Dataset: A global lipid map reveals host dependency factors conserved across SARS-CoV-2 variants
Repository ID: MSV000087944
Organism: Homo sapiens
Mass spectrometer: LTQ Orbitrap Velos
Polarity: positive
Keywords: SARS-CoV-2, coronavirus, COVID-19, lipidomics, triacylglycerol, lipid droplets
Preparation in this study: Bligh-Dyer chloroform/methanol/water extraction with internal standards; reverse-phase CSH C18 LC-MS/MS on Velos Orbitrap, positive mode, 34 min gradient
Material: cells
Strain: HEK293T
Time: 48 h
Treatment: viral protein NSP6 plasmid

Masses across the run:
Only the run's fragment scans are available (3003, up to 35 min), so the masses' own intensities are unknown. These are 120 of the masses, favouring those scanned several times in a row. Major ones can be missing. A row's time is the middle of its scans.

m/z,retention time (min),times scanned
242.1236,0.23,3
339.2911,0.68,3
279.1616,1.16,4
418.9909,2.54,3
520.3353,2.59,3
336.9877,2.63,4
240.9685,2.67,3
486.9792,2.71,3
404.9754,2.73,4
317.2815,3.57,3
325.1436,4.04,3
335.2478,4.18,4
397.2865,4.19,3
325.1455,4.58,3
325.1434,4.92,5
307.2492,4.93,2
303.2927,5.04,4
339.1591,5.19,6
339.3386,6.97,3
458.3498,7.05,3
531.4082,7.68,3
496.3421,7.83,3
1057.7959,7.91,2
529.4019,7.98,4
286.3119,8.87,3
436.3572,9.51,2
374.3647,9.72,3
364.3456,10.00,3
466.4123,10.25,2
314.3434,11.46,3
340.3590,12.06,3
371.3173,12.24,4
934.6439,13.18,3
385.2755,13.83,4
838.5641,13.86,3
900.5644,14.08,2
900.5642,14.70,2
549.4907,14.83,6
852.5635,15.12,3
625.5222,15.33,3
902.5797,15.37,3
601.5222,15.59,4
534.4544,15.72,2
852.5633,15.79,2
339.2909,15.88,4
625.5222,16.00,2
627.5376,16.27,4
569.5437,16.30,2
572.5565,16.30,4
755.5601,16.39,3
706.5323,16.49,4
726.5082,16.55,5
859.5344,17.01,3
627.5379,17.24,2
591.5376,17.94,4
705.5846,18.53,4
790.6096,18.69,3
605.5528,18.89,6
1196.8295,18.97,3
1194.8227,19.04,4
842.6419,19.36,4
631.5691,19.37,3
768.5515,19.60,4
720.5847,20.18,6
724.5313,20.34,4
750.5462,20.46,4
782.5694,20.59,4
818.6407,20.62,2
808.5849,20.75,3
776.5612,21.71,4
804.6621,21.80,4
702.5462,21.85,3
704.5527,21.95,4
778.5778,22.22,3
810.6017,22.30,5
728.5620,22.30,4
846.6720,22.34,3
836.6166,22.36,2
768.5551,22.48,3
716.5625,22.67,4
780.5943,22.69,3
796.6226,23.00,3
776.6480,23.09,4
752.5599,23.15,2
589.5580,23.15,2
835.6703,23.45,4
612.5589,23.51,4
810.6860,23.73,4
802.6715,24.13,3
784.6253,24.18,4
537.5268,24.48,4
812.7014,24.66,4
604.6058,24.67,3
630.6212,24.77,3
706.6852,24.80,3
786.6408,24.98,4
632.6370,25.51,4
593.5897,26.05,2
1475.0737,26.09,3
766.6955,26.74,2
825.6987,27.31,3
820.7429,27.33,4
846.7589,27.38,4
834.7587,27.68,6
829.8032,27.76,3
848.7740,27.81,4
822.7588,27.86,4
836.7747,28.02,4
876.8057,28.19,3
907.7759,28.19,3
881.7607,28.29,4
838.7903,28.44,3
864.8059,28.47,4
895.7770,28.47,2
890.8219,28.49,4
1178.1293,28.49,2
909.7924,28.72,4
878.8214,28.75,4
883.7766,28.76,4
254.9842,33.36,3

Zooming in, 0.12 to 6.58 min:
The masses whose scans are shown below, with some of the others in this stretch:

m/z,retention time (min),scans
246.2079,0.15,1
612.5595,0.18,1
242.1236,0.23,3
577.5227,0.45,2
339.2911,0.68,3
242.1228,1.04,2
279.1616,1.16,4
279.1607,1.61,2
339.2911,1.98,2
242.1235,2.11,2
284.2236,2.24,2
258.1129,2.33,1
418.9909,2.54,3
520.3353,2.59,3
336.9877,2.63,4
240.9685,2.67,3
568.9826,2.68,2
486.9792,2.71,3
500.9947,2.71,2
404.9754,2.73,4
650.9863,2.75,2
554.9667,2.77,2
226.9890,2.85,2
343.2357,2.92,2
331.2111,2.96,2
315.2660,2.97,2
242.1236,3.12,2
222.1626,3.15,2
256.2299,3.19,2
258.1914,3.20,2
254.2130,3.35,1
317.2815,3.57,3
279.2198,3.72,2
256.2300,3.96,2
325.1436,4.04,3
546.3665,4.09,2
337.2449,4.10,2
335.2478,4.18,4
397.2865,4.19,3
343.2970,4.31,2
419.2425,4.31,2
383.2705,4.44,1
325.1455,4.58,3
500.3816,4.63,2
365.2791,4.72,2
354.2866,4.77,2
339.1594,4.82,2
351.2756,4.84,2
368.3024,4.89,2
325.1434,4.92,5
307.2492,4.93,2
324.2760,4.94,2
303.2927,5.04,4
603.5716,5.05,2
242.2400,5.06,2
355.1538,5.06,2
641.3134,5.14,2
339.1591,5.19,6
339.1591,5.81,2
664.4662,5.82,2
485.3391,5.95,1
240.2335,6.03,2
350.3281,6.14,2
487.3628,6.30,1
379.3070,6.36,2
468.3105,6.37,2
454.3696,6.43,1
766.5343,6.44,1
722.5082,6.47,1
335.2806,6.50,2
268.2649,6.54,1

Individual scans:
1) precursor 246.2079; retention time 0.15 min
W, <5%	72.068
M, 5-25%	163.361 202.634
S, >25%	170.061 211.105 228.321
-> Ion formula probably C13H28NO3+. Much of the strong signal is not assigned to this ion.

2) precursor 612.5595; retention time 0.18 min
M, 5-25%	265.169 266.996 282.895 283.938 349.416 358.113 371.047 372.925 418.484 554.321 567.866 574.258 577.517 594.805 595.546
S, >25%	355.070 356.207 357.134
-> Ion formula probably C37H74NO5+. Much of the strong signal is not assigned to this ion.

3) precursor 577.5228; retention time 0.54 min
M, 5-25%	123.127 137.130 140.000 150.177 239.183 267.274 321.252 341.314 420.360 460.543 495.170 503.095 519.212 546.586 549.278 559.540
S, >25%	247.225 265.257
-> Ion formula probably C37H69O4+. This scan alone may not settle the call. Much of the strong signal is not assigned to this ion.

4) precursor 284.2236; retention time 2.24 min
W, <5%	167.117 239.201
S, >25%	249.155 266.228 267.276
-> Ion formula probably C16H30NO3+. This scan alone may not settle the call. Much of the strong signal is not assigned to this ion.

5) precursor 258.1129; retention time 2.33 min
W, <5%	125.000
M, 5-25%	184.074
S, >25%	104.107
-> Candidate ion formulas, none certain: C15H16NO3+, score 0.17. Fragments with one fitting formula: 104.107 C5H14NO+.

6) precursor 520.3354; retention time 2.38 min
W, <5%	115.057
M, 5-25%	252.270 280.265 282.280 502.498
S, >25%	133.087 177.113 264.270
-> Ion formula C22H50NO12+; adduct and structure open. Confidence 0.99.

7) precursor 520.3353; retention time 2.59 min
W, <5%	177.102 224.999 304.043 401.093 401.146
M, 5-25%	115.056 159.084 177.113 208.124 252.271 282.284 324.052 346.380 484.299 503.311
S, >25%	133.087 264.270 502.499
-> Ion formula C22H50NO12+; adduct and structure open. Confidence 0.99.

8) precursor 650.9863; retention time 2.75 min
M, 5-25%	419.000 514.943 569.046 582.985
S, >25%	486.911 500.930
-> Reads as inorganic or metal-containing ion. Confidence 0.65.

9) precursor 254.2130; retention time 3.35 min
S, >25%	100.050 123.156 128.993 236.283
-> Ion formula probably C15H28NO2+. Much of the strong signal is not assigned to this ion.

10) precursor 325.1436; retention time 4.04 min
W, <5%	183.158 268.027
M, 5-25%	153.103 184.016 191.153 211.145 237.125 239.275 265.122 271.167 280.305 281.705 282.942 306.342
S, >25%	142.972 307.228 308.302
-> Neutral losses: C2H4O2 to 265.122. Fragments with one fitting formula: 153.103 C8H13N2O+.

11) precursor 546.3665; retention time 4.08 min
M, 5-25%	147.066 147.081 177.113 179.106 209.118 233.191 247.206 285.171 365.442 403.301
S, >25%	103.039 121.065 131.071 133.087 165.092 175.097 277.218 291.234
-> C28H52NO9+; most likely C28H48O9 as [M+NH4]+. No structure assigned. Confidence 0.93.
Ranked candidates for C28H48O9 [M+NH4]+: CC(C)(C)CC(C)(C)c1ccc(OCCOCCOCCOCCOCCOCCOCC(=O)O)cc1 (in silico) 0.17; CCCCCCCCc1ccc(OCCOCCOCCOCCOCCOCCOCC(=O)O)cc1 0.06; not listed 0.77

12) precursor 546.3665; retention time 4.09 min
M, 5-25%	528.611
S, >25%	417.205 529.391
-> Ion formula C28H52NO9+; adduct and structure open. This scan alone may not settle the call. Much of the strong signal is not assigned to this ion.

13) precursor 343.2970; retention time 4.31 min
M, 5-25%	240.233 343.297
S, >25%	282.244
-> Ion formula C19H39N2O3+; adduct and structure open. Confidence 1.00.

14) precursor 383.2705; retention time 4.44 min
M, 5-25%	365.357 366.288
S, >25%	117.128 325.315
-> Candidate ion formulas, none certain: C24H35N2O2+, score 0.14. Fragments with one fitting formula: 117.128 C7H17O+.

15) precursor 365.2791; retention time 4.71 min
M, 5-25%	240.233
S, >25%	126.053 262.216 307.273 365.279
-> Lauramidopropyl betaine, CCCCCCCCCCCC(=O)NCCC[N+](C)(C)CC(=O)[O-] or a close isomer (C19H38N2O3, [M+Na]+). Confidence 0.94.

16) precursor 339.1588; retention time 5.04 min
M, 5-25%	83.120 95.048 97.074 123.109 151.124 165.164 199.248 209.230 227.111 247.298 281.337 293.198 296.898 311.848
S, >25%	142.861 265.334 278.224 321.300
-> Fragments with one fitting formula: 165.164 C12H21+, 151.124 C9H15N2+.

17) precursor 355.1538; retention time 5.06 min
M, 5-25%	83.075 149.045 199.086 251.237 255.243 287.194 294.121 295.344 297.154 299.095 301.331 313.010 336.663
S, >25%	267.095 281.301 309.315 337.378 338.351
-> Fragments with one fitting formula: 149.045 C5H9O5+.

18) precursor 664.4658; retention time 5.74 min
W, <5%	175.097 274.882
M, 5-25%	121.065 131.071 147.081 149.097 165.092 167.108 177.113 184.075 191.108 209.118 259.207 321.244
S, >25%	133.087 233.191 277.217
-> C34H66NO11+; most likely C34H62O11 as [M+NH4]+. No structure assigned. Confidence 0.96.
Ranked candidates for C34H62O11 [M+NH4]+: Oxtoxynol-10, CC(C)(C)CC(C)(C)c1ccc(OCCOCCOCCOCCOCCOCCOCCOCCOCCOCCO)cc1 0.47; CCCCCCCCc1ccc(OCCOCCOCCOCCOCCOCCOCCOCCOCCOCCO)cc1 0.09; CCCCCC(C)(C)c1ccc(OCCOCCOCCOCCOCCOCCOCCOCCOCCOCCO)cc1 0.03; not listed 0.41

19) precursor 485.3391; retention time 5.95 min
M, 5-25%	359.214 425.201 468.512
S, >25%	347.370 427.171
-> Ion formula probably C29H45N2O4+. This scan alone may not settle the call. Much of the strong signal is not assigned to this ion.

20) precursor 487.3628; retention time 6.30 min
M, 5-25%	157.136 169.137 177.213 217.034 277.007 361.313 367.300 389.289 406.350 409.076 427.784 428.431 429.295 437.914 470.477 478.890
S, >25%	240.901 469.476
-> Ion formula probably C25H52NaO7+. This ion alone may not settle the call. Much of the strong signal is not assigned to this ion.

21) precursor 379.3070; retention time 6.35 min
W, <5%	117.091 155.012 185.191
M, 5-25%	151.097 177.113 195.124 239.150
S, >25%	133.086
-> Ion formula C20H43O6+; adduct and structure open. Confidence 1.00.

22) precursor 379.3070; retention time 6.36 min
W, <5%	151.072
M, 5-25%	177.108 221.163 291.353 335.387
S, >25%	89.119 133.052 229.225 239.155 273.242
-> Ion formula C20H43O6+; adduct and structure open. This scan alone may not settle the call. Much of the strong signal is not assigned to this ion.

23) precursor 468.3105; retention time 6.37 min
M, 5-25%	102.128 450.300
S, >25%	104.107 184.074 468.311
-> [M+H]+ of LPC 14:0, C22H46NO7P (rule-based lipid annotation).

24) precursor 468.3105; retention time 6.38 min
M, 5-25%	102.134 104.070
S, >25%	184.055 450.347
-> Ion formula probably C22H47NO7P+. Much of the strong signal is not assigned to this ion.

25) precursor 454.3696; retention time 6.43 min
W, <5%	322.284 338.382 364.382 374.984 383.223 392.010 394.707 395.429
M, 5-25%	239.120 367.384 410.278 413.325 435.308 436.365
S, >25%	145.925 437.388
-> Ion formula probably C30H48NO2+. This scan alone may not settle the call. Much of the strong signal is not assigned to this ion.

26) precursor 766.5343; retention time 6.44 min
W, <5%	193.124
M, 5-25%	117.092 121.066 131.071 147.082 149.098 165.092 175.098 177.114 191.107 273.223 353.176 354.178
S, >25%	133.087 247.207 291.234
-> Tentatively CCCCCCCCCc1ccc(OCCOCCOCCOCCOCCOCCOCCOCCOCCOCCOCCOCCO)cc1 or a related isomer (C39H72O13, [M+NH4]+). Confidence 0.52.
Ranked candidates for C39H72O13 [M+NH4]+: CCCCCCCCCc1ccc(OCCOCCOCCOCCOCCOCCOCCOCCOCCOCCOCCOCCO)cc1 0.36; CCC(C)CCC(CC)c1ccc(OCCOCCOCCOCCOCCOCCOCCOCCOCCOCCOCCOCCO)cc1 0.04; CCCCCCC(C)(C)c1ccc(OCCOCCOCCOCCOCCOCCOCCOCCOCCOCCOCCOCCO)cc1 0.03; not listed 0.57

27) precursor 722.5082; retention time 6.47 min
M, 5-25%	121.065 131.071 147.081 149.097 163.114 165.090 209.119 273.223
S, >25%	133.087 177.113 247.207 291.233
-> Tentatively CCCCCCCCCc1ccc(OCCOCCOCCOCCOCCOCCOCCOCCOCCOCCOCCO)cc1 or a related isomer (C37H68O12, [M+NH4]+). Confidence 0.52. Class: Phenol ethers.
Ranked candidates for C37H68O12 [M+NH4]+: CCCCCCCCCc1ccc(OCCOCCOCCOCCOCCOCCOCCOCCOCCOCCOCCO)cc1 0.39; CCCCCCC(C)(C)c1ccc(OCCOCCOCCOCCOCCOCCOCCOCCOCCOCCOCCO)cc1 0.05; CCC(C)CCC(CC)c1ccc(OCCOCCOCCOCCOCCOCCOCCOCCOCCOCCOCCO)cc1 0.05; CCCCCC(C)(CC)c1ccc(OCCOCCOCCOCCOCCOCCOCCOCCOCCOCCOCCO)cc1 0.04; not listed 0.47

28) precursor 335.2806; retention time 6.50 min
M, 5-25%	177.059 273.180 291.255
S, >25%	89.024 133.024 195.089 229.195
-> Ion formula C18H39O5+; adduct and structure open. This scan alone may not settle the call. Much of the strong signal is not assigned to this ion.

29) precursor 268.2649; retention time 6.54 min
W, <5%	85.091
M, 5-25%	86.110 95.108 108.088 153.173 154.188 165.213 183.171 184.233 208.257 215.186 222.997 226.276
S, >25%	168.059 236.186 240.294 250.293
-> Ion formula probably C17H34NO+. This scan alone may not settle the call. Much of the strong signal is not assigned to this ion.

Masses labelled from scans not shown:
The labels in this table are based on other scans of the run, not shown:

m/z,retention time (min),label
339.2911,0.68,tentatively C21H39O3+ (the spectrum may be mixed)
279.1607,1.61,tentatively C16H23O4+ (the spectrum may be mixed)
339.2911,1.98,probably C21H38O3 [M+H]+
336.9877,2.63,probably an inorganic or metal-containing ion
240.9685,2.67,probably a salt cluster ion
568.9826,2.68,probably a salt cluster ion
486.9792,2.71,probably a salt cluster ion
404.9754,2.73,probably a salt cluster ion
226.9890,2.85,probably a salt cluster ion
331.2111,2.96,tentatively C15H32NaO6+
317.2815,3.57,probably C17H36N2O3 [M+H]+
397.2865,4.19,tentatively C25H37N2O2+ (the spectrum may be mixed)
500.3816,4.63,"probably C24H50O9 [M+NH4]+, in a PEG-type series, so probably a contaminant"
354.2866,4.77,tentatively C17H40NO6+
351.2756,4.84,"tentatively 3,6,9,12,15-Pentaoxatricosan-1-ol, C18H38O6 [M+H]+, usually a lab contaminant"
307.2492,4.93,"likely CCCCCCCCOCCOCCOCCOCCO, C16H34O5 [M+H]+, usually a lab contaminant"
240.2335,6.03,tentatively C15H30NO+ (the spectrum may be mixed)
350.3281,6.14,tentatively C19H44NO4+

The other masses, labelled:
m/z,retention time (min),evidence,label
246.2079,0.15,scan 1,tentatively C13H28NO3+ (the spectrum may be mixed)
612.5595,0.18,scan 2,tentatively C37H74NO5+ (the spectrum may be mixed)
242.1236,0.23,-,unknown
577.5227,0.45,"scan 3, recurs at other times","tentatively C37H69O4+ (the spectrum may be mixed) (perhaps background, or a peak's tail)"
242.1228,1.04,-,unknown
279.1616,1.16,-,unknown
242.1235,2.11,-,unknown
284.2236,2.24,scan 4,tentatively C16H30NO3+ (the spectrum may be mixed)
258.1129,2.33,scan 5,unknown
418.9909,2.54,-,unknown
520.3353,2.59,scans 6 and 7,"C22H50NO12+, in a PEG-type series, so probably a contaminant"
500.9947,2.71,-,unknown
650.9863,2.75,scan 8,probably an inorganic or metal-containing ion
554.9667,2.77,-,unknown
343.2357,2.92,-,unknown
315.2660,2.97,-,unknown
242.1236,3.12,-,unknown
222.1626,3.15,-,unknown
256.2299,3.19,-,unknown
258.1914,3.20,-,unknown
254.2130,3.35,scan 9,tentatively C15H28NO2+ (the spectrum may be mixed)
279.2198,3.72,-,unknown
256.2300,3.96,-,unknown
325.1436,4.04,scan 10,unknown
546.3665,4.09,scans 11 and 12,probably C28H48O9 [M+NH4]+
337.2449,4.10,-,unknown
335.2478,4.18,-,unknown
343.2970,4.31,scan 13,C19H39N2O3+
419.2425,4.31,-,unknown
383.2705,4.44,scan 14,unknown
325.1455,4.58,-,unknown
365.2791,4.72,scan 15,"Lauramidopropyl betaine or an isomer, C19H38N2O3 [M+Na]+, usually a lab contaminant"
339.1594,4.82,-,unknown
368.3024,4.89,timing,"probably [M+NH4]+ of the molecule that gives 351.2756 (tentatively 3,6,9,12,15-Pentaoxatricosan-1-ol), usually a lab contaminant"
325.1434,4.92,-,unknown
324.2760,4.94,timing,"probably [M+NH4]+ of the molecule that gives 307.2492 (likely CCCCCCCCOCCOCCOCCOCCO), usually a lab contaminant"
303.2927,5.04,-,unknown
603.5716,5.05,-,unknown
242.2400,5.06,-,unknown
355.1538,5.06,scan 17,unknown
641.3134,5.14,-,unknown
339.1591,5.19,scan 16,unknown
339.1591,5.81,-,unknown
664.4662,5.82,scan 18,"probably C34H62O11 [M+NH4]+, in a PEG-type series, so probably a contaminant"
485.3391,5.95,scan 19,tentatively C29H45N2O4+ (the spectrum may be mixed)
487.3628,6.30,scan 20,tentatively C25H52NaO7+ (the spectrum may be mixed)
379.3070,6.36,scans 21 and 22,C20H43O6+
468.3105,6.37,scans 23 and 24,"LPC 14:0, C22H46NO7P [M+H]+"
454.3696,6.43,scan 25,tentatively C30H48NO2+ (the spectrum may be mixed)
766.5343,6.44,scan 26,"tentatively CCCCCCCCCc1ccc(OCCOCCOCCOCCOCCOCCOCCOCCOCCOCCOCCOCCO)cc1 or an isomer, C39H72O13 [M+NH4]+, usually a lab contaminant"
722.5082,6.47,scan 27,"tentatively CCCCCCCCCc1ccc(OCCOCCOCCOCCOCCOCCOCCOCCOCCOCCOCCO)cc1 or an isomer, C37H68O12 [M+NH4]+, usually a lab contaminant"
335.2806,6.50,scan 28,probably C18H39O5+ (the spectrum may be mixed)
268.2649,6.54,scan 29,tentatively C17H34NO+ (the spectrum may be mixed)

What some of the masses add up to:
- At 4.84 min, 2 masses probably come from one molecule, tentatively 3,6,9,12,15-Pentaoxatricosan-1-ol (C18H38O6), usually a lab contaminant: 351.2756 [M+H]+ and 368.3024 [M+NH4]+.
- At 4.93 min, 2 masses probably come from one molecule, likely CCCCCCCCOCCOCCOCCOCCO (C16H34O5), usually a lab contaminant: 307.2492 [M+H]+ and 324.2760 [M+NH4]+.